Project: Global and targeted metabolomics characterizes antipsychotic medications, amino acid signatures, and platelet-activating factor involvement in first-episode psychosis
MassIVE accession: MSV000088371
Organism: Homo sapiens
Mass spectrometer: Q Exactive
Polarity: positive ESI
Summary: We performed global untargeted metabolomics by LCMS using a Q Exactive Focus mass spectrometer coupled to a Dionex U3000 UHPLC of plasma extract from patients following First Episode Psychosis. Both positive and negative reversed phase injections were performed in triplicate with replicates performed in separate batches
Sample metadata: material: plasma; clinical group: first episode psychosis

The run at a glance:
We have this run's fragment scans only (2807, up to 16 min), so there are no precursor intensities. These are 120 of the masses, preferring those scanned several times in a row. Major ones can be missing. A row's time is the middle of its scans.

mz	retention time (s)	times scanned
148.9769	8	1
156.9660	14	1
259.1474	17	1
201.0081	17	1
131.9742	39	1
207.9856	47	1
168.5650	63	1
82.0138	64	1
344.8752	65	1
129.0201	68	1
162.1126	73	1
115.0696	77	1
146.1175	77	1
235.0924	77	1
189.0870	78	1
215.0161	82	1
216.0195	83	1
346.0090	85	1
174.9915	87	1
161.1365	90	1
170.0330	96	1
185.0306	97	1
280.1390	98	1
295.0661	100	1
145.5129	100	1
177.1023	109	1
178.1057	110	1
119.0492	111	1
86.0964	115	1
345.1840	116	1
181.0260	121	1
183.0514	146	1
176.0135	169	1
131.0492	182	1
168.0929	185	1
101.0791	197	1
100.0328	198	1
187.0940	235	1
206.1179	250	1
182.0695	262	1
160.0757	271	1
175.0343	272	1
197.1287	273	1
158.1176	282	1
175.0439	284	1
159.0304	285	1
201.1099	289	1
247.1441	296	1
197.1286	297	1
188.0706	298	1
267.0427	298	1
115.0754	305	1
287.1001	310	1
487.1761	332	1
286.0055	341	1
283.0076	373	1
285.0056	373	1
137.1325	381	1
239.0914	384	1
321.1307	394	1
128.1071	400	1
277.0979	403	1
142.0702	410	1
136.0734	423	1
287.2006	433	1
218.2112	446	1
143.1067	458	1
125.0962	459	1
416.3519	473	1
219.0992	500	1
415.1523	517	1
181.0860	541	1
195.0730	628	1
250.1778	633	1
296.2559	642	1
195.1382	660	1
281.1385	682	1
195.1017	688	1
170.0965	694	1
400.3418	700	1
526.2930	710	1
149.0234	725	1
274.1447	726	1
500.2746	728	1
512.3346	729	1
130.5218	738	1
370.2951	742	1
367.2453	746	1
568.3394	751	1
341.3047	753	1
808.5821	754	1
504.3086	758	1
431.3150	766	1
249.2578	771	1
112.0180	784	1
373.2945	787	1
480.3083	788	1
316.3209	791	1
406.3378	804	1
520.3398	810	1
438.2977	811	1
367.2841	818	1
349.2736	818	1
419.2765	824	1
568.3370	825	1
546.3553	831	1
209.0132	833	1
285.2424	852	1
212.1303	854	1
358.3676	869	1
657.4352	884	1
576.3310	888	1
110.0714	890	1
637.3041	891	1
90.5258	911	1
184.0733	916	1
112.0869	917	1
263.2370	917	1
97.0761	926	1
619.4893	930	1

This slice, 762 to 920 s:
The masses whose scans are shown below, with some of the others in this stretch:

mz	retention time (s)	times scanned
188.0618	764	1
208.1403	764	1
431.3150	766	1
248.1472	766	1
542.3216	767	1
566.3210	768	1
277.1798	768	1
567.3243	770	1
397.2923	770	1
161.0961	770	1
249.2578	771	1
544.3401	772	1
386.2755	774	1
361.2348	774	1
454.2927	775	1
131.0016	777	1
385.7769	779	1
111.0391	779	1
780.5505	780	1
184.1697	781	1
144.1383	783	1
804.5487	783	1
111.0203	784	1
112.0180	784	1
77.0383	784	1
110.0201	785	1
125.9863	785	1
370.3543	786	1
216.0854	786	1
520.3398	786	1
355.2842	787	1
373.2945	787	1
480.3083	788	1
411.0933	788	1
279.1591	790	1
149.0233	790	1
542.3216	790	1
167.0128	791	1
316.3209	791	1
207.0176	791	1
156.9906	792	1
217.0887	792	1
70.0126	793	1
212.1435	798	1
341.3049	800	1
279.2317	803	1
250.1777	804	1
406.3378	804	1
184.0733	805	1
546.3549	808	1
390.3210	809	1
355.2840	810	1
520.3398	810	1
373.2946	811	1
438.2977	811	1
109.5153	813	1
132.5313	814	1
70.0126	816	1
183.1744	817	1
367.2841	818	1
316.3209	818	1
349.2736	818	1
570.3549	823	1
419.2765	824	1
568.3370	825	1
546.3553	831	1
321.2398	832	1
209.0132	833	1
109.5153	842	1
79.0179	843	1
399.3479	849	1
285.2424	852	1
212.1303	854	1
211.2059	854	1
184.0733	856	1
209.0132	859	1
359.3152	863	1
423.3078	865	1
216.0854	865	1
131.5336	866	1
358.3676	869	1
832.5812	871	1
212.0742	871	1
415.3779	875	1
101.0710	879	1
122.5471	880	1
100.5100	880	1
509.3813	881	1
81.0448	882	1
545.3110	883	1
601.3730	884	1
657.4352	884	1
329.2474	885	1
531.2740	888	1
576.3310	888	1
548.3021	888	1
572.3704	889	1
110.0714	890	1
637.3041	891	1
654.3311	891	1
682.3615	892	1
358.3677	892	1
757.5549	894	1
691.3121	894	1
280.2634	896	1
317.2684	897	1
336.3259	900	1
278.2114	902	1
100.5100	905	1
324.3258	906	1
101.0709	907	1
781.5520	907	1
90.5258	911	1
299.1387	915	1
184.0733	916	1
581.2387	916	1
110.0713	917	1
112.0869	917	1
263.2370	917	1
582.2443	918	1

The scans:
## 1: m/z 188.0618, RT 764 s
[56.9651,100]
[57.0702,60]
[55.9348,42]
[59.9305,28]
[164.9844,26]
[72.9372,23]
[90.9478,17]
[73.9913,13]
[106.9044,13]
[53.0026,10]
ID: Not annotated.

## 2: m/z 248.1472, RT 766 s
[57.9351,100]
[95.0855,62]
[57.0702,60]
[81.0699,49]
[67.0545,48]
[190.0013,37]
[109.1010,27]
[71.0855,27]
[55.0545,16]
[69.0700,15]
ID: Small ions: 109.1010 C8H13+, 95.0855 C7H11+, 81.0699 C6H9+, 71.0855 C5H11+, 69.0700 C5H9+, 67.0545 C5H7+, 57.0702 C4H9+, 55.0545 C4H7+.

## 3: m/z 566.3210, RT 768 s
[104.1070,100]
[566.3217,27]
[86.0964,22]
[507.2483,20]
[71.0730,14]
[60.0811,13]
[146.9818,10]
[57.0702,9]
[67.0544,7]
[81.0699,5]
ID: Tentatively the lipid LPC 20:4 (C28H50NO7P, [M+Na]+).
Assigned peaks:
  57.0702 = C4H9+
  60.0811 = C3H10N+
  67.0544 = C5H7+
  81.0699 = C6H9+
  86.0964 = C5H12N+
  104.1070 = C5H14NO+
  146.9818 = C2H5NaO4P+
  507.2483 = C25H41NaO7P+ (loss of C3H9N)
  566.3217 = C28H50NNaO7P+ (precursor)

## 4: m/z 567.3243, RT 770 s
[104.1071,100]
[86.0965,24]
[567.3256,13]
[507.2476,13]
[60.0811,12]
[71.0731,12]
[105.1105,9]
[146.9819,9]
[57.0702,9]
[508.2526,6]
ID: Probably LPC 20:4, C28H50NO7P, as [M+Na]+. The selected precursor is its M+1 isotope peak.

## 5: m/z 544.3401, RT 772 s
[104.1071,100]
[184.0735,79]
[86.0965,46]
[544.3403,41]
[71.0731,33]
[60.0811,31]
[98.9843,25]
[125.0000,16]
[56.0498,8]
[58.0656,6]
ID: Comes out with scan 3, and the two masses fit one molecule, C28H50NO7P, as [M+Na]+ there and [M+H]+ here. LPC 20:4, C28H50NO7P, [M+H]+; lysophosphatidylcholine by its class-specific fragments. The chain is known only by its carbons and double bonds.
Assigned peaks:
  56.0498 = C3H6N+
  58.0656 = C3H8N+
  60.0811 = C3H10N+
  86.0965 = C5H12N+
  98.9843 = H4O4P+
  104.1071 = C5H14NO+
  125.0000 = C2H6O4P+
  184.0735 = C5H15NO4P+
  544.3403 = C28H51NO7P+ (precursor)

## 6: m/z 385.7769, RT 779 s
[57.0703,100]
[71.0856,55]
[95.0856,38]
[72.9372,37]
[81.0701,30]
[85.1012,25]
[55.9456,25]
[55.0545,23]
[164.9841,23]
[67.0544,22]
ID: Small ions: 95.0856 C7H11+, 85.1012 C6H13+, 81.0701 C6H9+, 71.0856 C5H11+, 67.0544 C5H7+, 57.0703 C4H9+, 55.0545 C4H7+.

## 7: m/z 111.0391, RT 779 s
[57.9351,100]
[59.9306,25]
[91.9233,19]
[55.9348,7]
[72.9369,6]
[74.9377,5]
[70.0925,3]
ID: Reads as inorganic or metal-containing ion.

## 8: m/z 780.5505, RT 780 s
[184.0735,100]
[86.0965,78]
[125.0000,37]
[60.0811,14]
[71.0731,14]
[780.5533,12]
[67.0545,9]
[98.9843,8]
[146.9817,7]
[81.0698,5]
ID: Tentatively the lipid PC 36:5 (C44H78NO8P, [M+H]+).
Assigned peaks:
  60.0811 = C3H10N+
  67.0545 = C5H7+
  81.0698 = C6H9+
  86.0965 = C5H12N+
  98.9843 = H4O4P+
  125.0000 = C2H6O4P+
  184.0735 = C5H15NO4P+
  780.5533 = C44H79NO8P+ (precursor)

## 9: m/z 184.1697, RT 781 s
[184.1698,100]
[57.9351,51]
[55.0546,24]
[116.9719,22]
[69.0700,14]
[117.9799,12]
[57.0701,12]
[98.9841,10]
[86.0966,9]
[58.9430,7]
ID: Ion formula probably C11H22NO+.

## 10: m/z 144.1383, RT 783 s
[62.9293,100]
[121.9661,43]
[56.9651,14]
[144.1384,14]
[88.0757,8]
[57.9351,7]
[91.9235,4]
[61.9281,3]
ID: The ion is C8H18NO+. This scan alone may not settle the call. Much of the strong signal is not assigned to this ion.

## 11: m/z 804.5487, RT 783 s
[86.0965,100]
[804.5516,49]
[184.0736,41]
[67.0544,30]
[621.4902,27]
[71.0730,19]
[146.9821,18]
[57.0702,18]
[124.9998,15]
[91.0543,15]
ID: Small ions: 91.0543 C7H7+, 86.0965 C5H12N+, 67.0544 C5H7+, 57.0702 C4H9+.

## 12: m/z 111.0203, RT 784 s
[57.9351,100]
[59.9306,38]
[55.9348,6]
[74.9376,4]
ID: Reads as inorganic or metal-containing ion.

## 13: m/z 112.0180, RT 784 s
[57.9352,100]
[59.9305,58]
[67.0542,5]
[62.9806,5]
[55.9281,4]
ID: Reads as inorganic or metal-containing ion.

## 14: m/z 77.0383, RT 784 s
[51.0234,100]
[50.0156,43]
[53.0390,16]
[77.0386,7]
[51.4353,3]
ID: Ion formula probably C6H5+.
Chance of each structure for C6H6O [M+H-H2O]+:
  Phenol, Oc1ccccc1 39%
  other 61%
Assigned peaks:
  50.0156 = C4H2+•
  51.0234 = C4H3+ (loss of C2H2)
  77.0386 = C6H5+ (precursor)

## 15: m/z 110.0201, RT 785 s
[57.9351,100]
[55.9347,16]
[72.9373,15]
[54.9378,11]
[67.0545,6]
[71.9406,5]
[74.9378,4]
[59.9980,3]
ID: Reads as inorganic or metal-containing ion.

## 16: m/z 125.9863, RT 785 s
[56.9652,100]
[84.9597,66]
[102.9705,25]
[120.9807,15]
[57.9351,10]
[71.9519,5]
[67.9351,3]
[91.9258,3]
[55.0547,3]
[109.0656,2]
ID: Reads as inorganic or metal-containing ion.

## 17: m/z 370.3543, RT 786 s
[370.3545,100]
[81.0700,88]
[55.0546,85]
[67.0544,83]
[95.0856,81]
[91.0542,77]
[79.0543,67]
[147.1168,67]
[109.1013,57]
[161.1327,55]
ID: The ion is C27H45+. The selected precursor is its M+1 isotope peak.

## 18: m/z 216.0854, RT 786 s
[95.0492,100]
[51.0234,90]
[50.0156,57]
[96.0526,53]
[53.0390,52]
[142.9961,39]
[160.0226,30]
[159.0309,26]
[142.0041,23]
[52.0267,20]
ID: Neutral losses: C4H8 to 160.0226. Small ions: 95.0492 C6H7O+, 53.0390 C4H5+, 51.0234 C4H3+.

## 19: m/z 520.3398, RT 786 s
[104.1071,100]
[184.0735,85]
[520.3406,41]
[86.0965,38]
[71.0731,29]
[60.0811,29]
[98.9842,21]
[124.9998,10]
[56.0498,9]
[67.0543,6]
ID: Level 3: LPC 18:2 | C26H50NO7P | [M+H]+.
Assigned peaks:
  56.0498 = C3H6N+
  60.0811 = C3H10N+
  67.0543 = C5H7+
  86.0965 = C5H12N+
  98.9842 = H4O4P+
  104.1071 = C5H14NO+
  124.9998 = C2H6O4P+
  184.0735 = C5H15NO4P+
  520.3406 = C26H51NO7P+ (precursor)

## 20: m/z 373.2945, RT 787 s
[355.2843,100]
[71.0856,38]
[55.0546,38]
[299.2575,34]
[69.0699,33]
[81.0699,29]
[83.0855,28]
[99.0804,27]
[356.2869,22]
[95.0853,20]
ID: Tentatively the lipid MG 18:1;O (C21H40O5, [M+H]+).
Assigned peaks:
  55.0546 = C4H7+
  69.0699 = C5H9+
  71.0856 = C5H11+
  81.0699 = C6H9+
  83.0855 = C6H11+
  95.0853 = C7H11+
  99.0804 = C6H11O+
  299.2575 = C18H35O3+ (loss of C3H6O2)
  355.2843 = C21H39O4+ (loss of H2O)

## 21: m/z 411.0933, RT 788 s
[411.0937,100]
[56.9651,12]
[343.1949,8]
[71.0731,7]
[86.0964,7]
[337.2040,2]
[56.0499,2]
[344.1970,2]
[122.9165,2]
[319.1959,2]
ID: Small ions: 86.0964 C5H12N+, 56.0499 C3H6N+.

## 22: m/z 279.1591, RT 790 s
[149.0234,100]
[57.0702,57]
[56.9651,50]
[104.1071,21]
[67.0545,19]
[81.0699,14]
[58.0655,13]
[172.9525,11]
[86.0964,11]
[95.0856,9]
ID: Small ions: 104.1071 C5H14NO+, 95.0856 C7H11+, 86.0964 C5H12N+, 81.0699 C6H9+, 67.0545 C5H7+, 58.0655 C3H8N+, 57.0702 C4H9+.

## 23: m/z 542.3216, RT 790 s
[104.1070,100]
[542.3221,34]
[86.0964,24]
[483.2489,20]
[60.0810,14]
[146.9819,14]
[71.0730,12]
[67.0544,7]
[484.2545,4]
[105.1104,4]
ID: Appears at about the same time as scan 19, and the two masses fit one molecule, C26H50NO7P, as [M+H]+ there and [M+Na]+ here. The ion is then C26H50NNaO7P+.
Assigned peaks:
  60.0810 = C3H10N+
  67.0544 = C5H7+
  86.0964 = C5H12N+
  104.1070 = C5H14NO+
  146.9819 = C2H5NaO4P+
  483.2489 = C23H41NaO7P+ (loss of C3H9N)
  542.3221 = C26H50NNaO7P+ (precursor)

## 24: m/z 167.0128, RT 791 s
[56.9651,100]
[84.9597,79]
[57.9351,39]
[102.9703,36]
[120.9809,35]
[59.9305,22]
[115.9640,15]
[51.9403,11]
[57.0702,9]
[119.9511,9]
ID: Reads as inorganic or metal-containing ion.

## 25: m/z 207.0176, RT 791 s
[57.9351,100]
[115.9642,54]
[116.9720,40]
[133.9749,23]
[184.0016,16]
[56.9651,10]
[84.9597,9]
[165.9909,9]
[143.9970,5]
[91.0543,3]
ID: Reads as inorganic or metal-containing ion.

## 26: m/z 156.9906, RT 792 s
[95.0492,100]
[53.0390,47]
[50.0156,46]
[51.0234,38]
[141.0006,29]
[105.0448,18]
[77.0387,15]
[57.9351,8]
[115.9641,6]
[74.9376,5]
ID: No annotation.

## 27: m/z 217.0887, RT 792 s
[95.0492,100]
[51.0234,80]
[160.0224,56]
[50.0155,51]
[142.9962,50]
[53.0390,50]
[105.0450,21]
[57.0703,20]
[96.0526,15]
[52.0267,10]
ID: Small ions: 95.0492 C6H7O+, 57.0703 C4H9+, 53.0390 C4H5+, 51.0234 C4H3+.

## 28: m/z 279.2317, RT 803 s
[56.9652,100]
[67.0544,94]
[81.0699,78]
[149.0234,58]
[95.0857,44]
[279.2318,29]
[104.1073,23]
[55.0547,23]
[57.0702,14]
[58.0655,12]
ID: The ion is C18H31O2+.
Assigned peaks:
  55.0547 = C4H7+
  57.0702 = C4H9+
  67.0544 = C5H7+
  81.0699 = C6H9+
  95.0857 = C7H11+
  279.2318 = C18H31O2+ (precursor)

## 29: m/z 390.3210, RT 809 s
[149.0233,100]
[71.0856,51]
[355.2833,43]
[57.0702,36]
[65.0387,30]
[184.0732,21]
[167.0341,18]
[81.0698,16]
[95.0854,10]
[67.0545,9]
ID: The ion is C21H44NO5+. Class: Glycerolipids.
Assigned peaks:
  57.0702 = C4H9+
  65.0387 = C5H5+
  67.0545 = C5H7+
  71.0856 = C5H11+
  81.0698 = C6H9+
  95.0854 = C7H11+
  355.2833 = C21H39O4+ (loss of H2O + NH3)

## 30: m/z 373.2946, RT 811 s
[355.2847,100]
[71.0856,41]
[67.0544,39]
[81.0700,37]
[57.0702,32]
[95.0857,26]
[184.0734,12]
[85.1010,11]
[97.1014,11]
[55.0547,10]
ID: Tentatively the lipid MG 18:1;O (C21H40O5, [M+H]+).
Assigned peaks:
  55.0547 = C4H7+
  57.0702 = C4H9+
  67.0544 = C5H7+
  71.0856 = C5H11+
  81.0700 = C6H9+
  85.1010 = C6H13+
  95.0857 = C7H11+
  97.1014 = C7H13+
  355.2847 = C21H39O4+ (loss of H2O)

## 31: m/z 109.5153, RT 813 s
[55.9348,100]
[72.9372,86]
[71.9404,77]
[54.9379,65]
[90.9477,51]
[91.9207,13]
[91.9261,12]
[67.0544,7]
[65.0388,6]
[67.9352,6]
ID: Reads as inorganic or metal-containing ion.

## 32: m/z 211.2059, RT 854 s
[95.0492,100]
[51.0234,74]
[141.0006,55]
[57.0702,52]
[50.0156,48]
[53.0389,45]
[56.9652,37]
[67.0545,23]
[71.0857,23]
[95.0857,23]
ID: Ion formula probably C14H27O+.

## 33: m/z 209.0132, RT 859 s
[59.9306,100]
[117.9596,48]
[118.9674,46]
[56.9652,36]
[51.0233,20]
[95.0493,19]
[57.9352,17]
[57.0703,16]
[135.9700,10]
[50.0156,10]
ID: Reads as inorganic or metal-containing ion.

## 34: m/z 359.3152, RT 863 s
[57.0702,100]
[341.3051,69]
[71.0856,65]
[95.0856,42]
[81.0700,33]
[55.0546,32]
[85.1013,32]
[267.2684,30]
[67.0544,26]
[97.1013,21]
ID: Probably MG 18:0, C21H42O4, as [M+H]+.
Assigned peaks:
  55.0546 = C4H7+
  57.0702 = C4H9+
  67.0544 = C5H7+
  71.0856 = C5H11+
  81.0700 = C6H9+
  85.1013 = C6H13+
  95.0856 = C7H11+
  97.1013 = C7H13+
  267.2684 = C18H35O+ (loss of C3H8O3)
  341.3051 = C21H41O3+ (loss of H2O)

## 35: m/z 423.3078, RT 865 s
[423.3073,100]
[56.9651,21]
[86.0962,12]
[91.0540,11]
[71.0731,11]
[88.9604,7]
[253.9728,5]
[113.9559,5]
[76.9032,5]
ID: Small ions: 91.0540 C7H7+, 86.0962 C5H12N+.

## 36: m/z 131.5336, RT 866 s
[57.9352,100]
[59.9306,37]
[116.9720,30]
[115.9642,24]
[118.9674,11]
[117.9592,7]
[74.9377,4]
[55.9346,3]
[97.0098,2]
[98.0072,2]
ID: Reads as inorganic or metal-containing ion.

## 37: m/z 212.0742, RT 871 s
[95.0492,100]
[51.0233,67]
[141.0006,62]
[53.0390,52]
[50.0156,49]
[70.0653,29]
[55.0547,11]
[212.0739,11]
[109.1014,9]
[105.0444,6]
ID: Ion formula probably C10H14NO2S+.
Chance of each structure for C10H13NO2S [M+H]+:
  1-(benzenesulfonyl)pyrrolidine, O=S(=O)(c1ccccc1)N1CCCC1 44%
  other 56%
Assigned peaks:
  50.0156 = C4H2+•
  51.0233 = C4H3+
  53.0390 = C4H5+
  55.0547 = C4H7+
  70.0653 = C4H8N+
  95.0492 = C6H7O+
  109.1014 = C8H13+
  141.0006 = C6H5O2S+ (loss of C4H9N)
  212.0739 = C10H14NO2S+ (precursor)

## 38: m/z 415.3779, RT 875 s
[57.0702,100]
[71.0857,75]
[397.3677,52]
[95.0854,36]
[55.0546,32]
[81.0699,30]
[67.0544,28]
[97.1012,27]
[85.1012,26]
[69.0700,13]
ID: Probably MG 22:0, C25H50O4, as [M+H]+.
Assigned peaks:
  55.0546 = C4H7+
  57.0702 = C4H9+
  67.0544 = C5H7+
  69.0700 = C5H9+
  71.0857 = C5H11+
  81.0699 = C6H9+
  85.1012 = C6H13+
  95.0854 = C7H11+
  97.1012 = C7H13+
  397.3677 = C25H49O3+ (loss of H2O)

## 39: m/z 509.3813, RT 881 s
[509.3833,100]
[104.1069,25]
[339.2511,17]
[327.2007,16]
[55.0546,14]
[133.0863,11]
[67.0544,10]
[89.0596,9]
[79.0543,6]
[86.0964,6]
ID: Small ions: 133.0863 C6H13O3+, 104.1069 C5H14NO+, 89.0596 C4H9O2+, 86.0964 C5H12N+, 79.0543 C6H7+, 67.0544 C5H7+, 55.0546 C4H7+.

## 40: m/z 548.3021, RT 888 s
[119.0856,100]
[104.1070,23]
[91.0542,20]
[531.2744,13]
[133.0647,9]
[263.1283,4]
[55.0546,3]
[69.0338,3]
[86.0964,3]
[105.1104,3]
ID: Ranked ion formulas (unconfirmed): C28H47NNaO6S+ 0.24. Small ions: 119.0856 C9H11+, 104.1070 C5H14NO+, 91.0542 C7H7+.

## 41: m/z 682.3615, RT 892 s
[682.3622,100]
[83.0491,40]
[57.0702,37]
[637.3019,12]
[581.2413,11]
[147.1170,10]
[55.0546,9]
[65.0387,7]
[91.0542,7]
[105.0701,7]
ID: Ranked ion formulas (unconfirmed): C35H56NO10S+ 0.16. Small ions: 147.1170 C11H15+, 105.0701 C8H9+, 91.0542 C7H7+, 83.0491 C5H7O+, 65.0387 C5H5+, 57.0702 C4H9+, 55.0546 C4H7+.

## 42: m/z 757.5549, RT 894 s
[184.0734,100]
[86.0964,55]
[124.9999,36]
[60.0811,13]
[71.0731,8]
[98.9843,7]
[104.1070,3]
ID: [M+H]+ of PC 34:3, C42H78NO8P. The selected precursor is its M+1 isotope peak.

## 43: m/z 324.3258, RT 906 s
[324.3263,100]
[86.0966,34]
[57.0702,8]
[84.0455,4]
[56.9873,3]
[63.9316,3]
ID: Likely formula C21H41NO ([M+H]+, ion C21H42NO+).
Chance of each structure:
  1-piperidin-1-ylhexadecan-1-one, CCCCCCCCCCCCCCCC(=O)N1CCCCC1 as [M+H]+ 44%
  N-[(2R)-1-hydroxy-3-methylbutan-2-yl]hexadecanamide, CCCCCCCCCCCCCCCC(=O)NC(CO)C(C)C as [M+H-H2O]+ 4%
  other 52%
Assigned peaks:
  57.0702 = C4H9+
  86.0966 = C5H12N+
  324.3263 = C21H42NO+ (precursor)

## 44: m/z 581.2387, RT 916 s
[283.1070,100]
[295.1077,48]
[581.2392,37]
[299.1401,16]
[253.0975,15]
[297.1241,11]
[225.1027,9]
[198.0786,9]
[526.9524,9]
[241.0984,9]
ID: Ion formula probably C33H33N4O6+.
Assigned peaks:
  225.1027 = C14H13N2O+
  253.0975 = C15H13N2O2+
  283.1070 = C16H15N2O3+
  295.1077 = C17H15N2O3+
  297.1241 = C17H17N2O3+
  299.1401 = C17H19N2O3+
  581.2392 = C33H33N4O6+ (precursor)

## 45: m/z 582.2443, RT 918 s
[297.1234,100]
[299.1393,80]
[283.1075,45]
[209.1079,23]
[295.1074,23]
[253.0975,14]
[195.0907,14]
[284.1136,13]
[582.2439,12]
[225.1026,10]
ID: Ranked ion formulas (unconfirmed): C30H36N3O9+ 0.19.

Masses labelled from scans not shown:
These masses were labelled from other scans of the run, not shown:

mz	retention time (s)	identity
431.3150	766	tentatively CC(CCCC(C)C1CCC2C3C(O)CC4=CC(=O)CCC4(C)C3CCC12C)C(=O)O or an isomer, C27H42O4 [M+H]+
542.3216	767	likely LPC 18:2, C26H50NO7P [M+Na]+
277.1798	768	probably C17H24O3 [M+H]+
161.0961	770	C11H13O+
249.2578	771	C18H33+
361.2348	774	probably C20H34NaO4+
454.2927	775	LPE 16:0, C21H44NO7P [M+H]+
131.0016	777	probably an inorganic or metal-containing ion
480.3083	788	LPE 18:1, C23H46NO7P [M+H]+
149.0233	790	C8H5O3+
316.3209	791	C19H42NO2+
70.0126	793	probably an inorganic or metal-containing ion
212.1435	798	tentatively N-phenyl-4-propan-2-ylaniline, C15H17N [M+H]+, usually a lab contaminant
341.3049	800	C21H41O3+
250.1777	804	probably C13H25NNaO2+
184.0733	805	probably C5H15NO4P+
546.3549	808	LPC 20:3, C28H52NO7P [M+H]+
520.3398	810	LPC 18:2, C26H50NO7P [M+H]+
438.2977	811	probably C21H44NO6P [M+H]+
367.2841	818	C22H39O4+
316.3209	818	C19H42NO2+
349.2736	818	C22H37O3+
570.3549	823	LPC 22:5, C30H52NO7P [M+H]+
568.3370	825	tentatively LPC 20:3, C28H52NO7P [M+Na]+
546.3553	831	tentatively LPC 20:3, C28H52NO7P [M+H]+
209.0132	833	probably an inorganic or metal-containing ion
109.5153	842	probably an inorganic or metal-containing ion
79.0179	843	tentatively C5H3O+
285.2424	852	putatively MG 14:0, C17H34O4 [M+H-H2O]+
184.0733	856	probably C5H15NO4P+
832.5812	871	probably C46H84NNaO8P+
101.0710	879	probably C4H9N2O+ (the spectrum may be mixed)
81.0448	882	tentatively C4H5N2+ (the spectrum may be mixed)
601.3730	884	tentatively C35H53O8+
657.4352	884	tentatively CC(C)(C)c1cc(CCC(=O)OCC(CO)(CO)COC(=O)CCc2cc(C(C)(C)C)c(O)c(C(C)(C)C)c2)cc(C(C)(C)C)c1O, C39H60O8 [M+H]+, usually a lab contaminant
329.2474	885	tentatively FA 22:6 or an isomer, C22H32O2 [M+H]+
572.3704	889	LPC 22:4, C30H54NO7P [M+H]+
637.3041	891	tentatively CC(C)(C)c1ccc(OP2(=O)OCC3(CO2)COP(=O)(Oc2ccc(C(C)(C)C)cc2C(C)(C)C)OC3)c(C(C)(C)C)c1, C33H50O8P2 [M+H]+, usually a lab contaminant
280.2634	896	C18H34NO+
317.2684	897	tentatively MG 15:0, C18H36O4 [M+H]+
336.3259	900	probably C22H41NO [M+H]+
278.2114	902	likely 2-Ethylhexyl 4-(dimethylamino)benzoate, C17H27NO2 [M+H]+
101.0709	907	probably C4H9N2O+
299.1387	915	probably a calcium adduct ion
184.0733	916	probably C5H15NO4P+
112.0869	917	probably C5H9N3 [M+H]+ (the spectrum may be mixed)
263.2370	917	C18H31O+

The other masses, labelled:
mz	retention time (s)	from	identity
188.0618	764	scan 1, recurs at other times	not assigned (perhaps background, or a peak's tail)
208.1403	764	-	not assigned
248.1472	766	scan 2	not assigned
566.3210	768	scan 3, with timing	probably [M+Na]+ of the molecule that gives 544.3401 (LPC 20:4)
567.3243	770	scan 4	perhaps an isotope peak of C28H50NNaO7P+
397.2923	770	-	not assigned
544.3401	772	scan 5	LPC 20:4, C28H50NO7P [M+H]+
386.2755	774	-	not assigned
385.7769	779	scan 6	not assigned
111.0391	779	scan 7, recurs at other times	probably an inorganic or metal-containing ion (perhaps background, or a peak's tail)
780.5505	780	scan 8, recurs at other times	tentatively PC 36:5, C44H78NO8P [M+H]+ (perhaps background, or a peak's tail)
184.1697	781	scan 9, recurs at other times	tentatively C11H22NO+ (perhaps background, or a peak's tail)
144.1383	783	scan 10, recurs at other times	probably C8H18NO+ (the spectrum may be mixed) (perhaps background, or a peak's tail)
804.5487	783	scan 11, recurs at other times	not assigned (perhaps background, or a peak's tail)
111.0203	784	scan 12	probably an inorganic or metal-containing ion
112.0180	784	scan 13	probably an inorganic or metal-containing ion
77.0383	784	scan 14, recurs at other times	tentatively C6H5+ (perhaps background, or a peak's tail)
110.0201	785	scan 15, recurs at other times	probably an inorganic or metal-containing ion (perhaps background, or a peak's tail)
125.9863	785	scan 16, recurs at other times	probably an inorganic or metal-containing ion (perhaps background, or a peak's tail)
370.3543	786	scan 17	perhaps an isotope peak of C27H45+
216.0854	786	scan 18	not assigned
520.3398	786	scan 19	LPC 18:2, C26H50NO7P [M+H]+
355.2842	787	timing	probably [M+H-H2O]+ of the molecule that gives 373.2945 (tentatively MG 18:1;O)
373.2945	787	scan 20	tentatively MG 18:1;O, C21H40O5 [M+H]+
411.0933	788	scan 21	not assigned
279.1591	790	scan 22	not assigned
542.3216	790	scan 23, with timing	probably [M+Na]+ of the molecule that gives 520.3398 (LPC 18:2)
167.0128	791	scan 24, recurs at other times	probably an inorganic or metal-containing ion (perhaps background, or a peak's tail)
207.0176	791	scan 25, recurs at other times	probably an inorganic or metal-containing ion (perhaps background, or a peak's tail)
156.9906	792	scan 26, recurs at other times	not assigned (perhaps background, or a peak's tail)
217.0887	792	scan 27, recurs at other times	not assigned (perhaps background, or a peak's tail)
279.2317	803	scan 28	C18H31O2+
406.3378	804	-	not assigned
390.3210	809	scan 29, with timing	probably [M+NH4]+ of the molecule that gives 373.2946 (tentatively MG 18:1;O)
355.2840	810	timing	probably [M+H-H2O]+ of the molecule that gives 373.2946 (tentatively MG 18:1;O)
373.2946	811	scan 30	tentatively MG 18:1;O, C21H40O5 [M+H]+
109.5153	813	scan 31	probably an inorganic or metal-containing ion
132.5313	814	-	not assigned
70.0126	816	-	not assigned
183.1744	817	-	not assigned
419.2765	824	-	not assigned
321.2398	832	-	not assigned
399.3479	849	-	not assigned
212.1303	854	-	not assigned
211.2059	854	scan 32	tentatively C14H27O+
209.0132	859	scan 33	probably an inorganic or metal-containing ion
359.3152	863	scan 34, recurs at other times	likely MG 18:0, C21H42O4 [M+H]+ (perhaps background, or a peak's tail)
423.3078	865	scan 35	not assigned
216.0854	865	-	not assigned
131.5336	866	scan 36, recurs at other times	probably an inorganic or metal-containing ion (perhaps background, or a peak's tail)
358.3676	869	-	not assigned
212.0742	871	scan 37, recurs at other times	tentatively C10H14NO2S+ (perhaps background, or a peak's tail)
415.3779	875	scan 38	likely MG 22:0, C25H50O4 [M+H]+
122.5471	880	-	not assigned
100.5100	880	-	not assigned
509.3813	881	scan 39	not assigned
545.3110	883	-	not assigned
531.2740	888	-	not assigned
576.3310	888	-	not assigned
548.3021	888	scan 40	not assigned
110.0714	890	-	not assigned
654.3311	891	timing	probably [M+NH4]+ of the molecule that gives 637.3041 (C33H50O8P2), usually a lab contaminant
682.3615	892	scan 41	not assigned
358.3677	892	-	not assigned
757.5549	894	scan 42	perhaps an isotope peak of C42H79NO8P+
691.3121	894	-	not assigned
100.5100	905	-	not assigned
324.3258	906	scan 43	probably C21H41NO [M+H]+
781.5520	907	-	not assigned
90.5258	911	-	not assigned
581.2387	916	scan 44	tentatively C33H33N4O6+
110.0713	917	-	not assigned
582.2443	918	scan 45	not assigned

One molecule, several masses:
- At 772 s, 2 masses probably come from one molecule, LPC 20:4 (C28H50NO7P): 544.3401 [M+H]+ and 566.3210 [M+Na]+.
- At 786 s, 2 masses probably come from one molecule, LPC 18:2 (C26H50NO7P): 520.3398 [M+H]+ and 542.3216 [M+Na]+.
- At 787 s, 2 masses probably come from one molecule, tentatively MG 18:1;O (C21H40O5): 373.2945 [M+H]+ and 355.2842 [M+H-H2O]+.
- At 811 s, 3 masses probably come from one molecule, tentatively MG 18:1;O (C21H40O5): 373.2946 [M+H]+, 390.3210 [M+NH4]+ and 355.2840 [M+H-H2O]+.
- At 891 s, 2 masses probably come from one molecule, tentatively CC(C)(C)c1ccc(OP2(=O)OCC3(CO2)COP(=O)(Oc2ccc(C(C)(C)C)cc2C(C)(C)C)OC3)c(C(C)(C)C)c1 (C33H50O8P2), usually a lab contaminant: 637.3041 [M+H]+ and 654.3311 [M+NH4]+.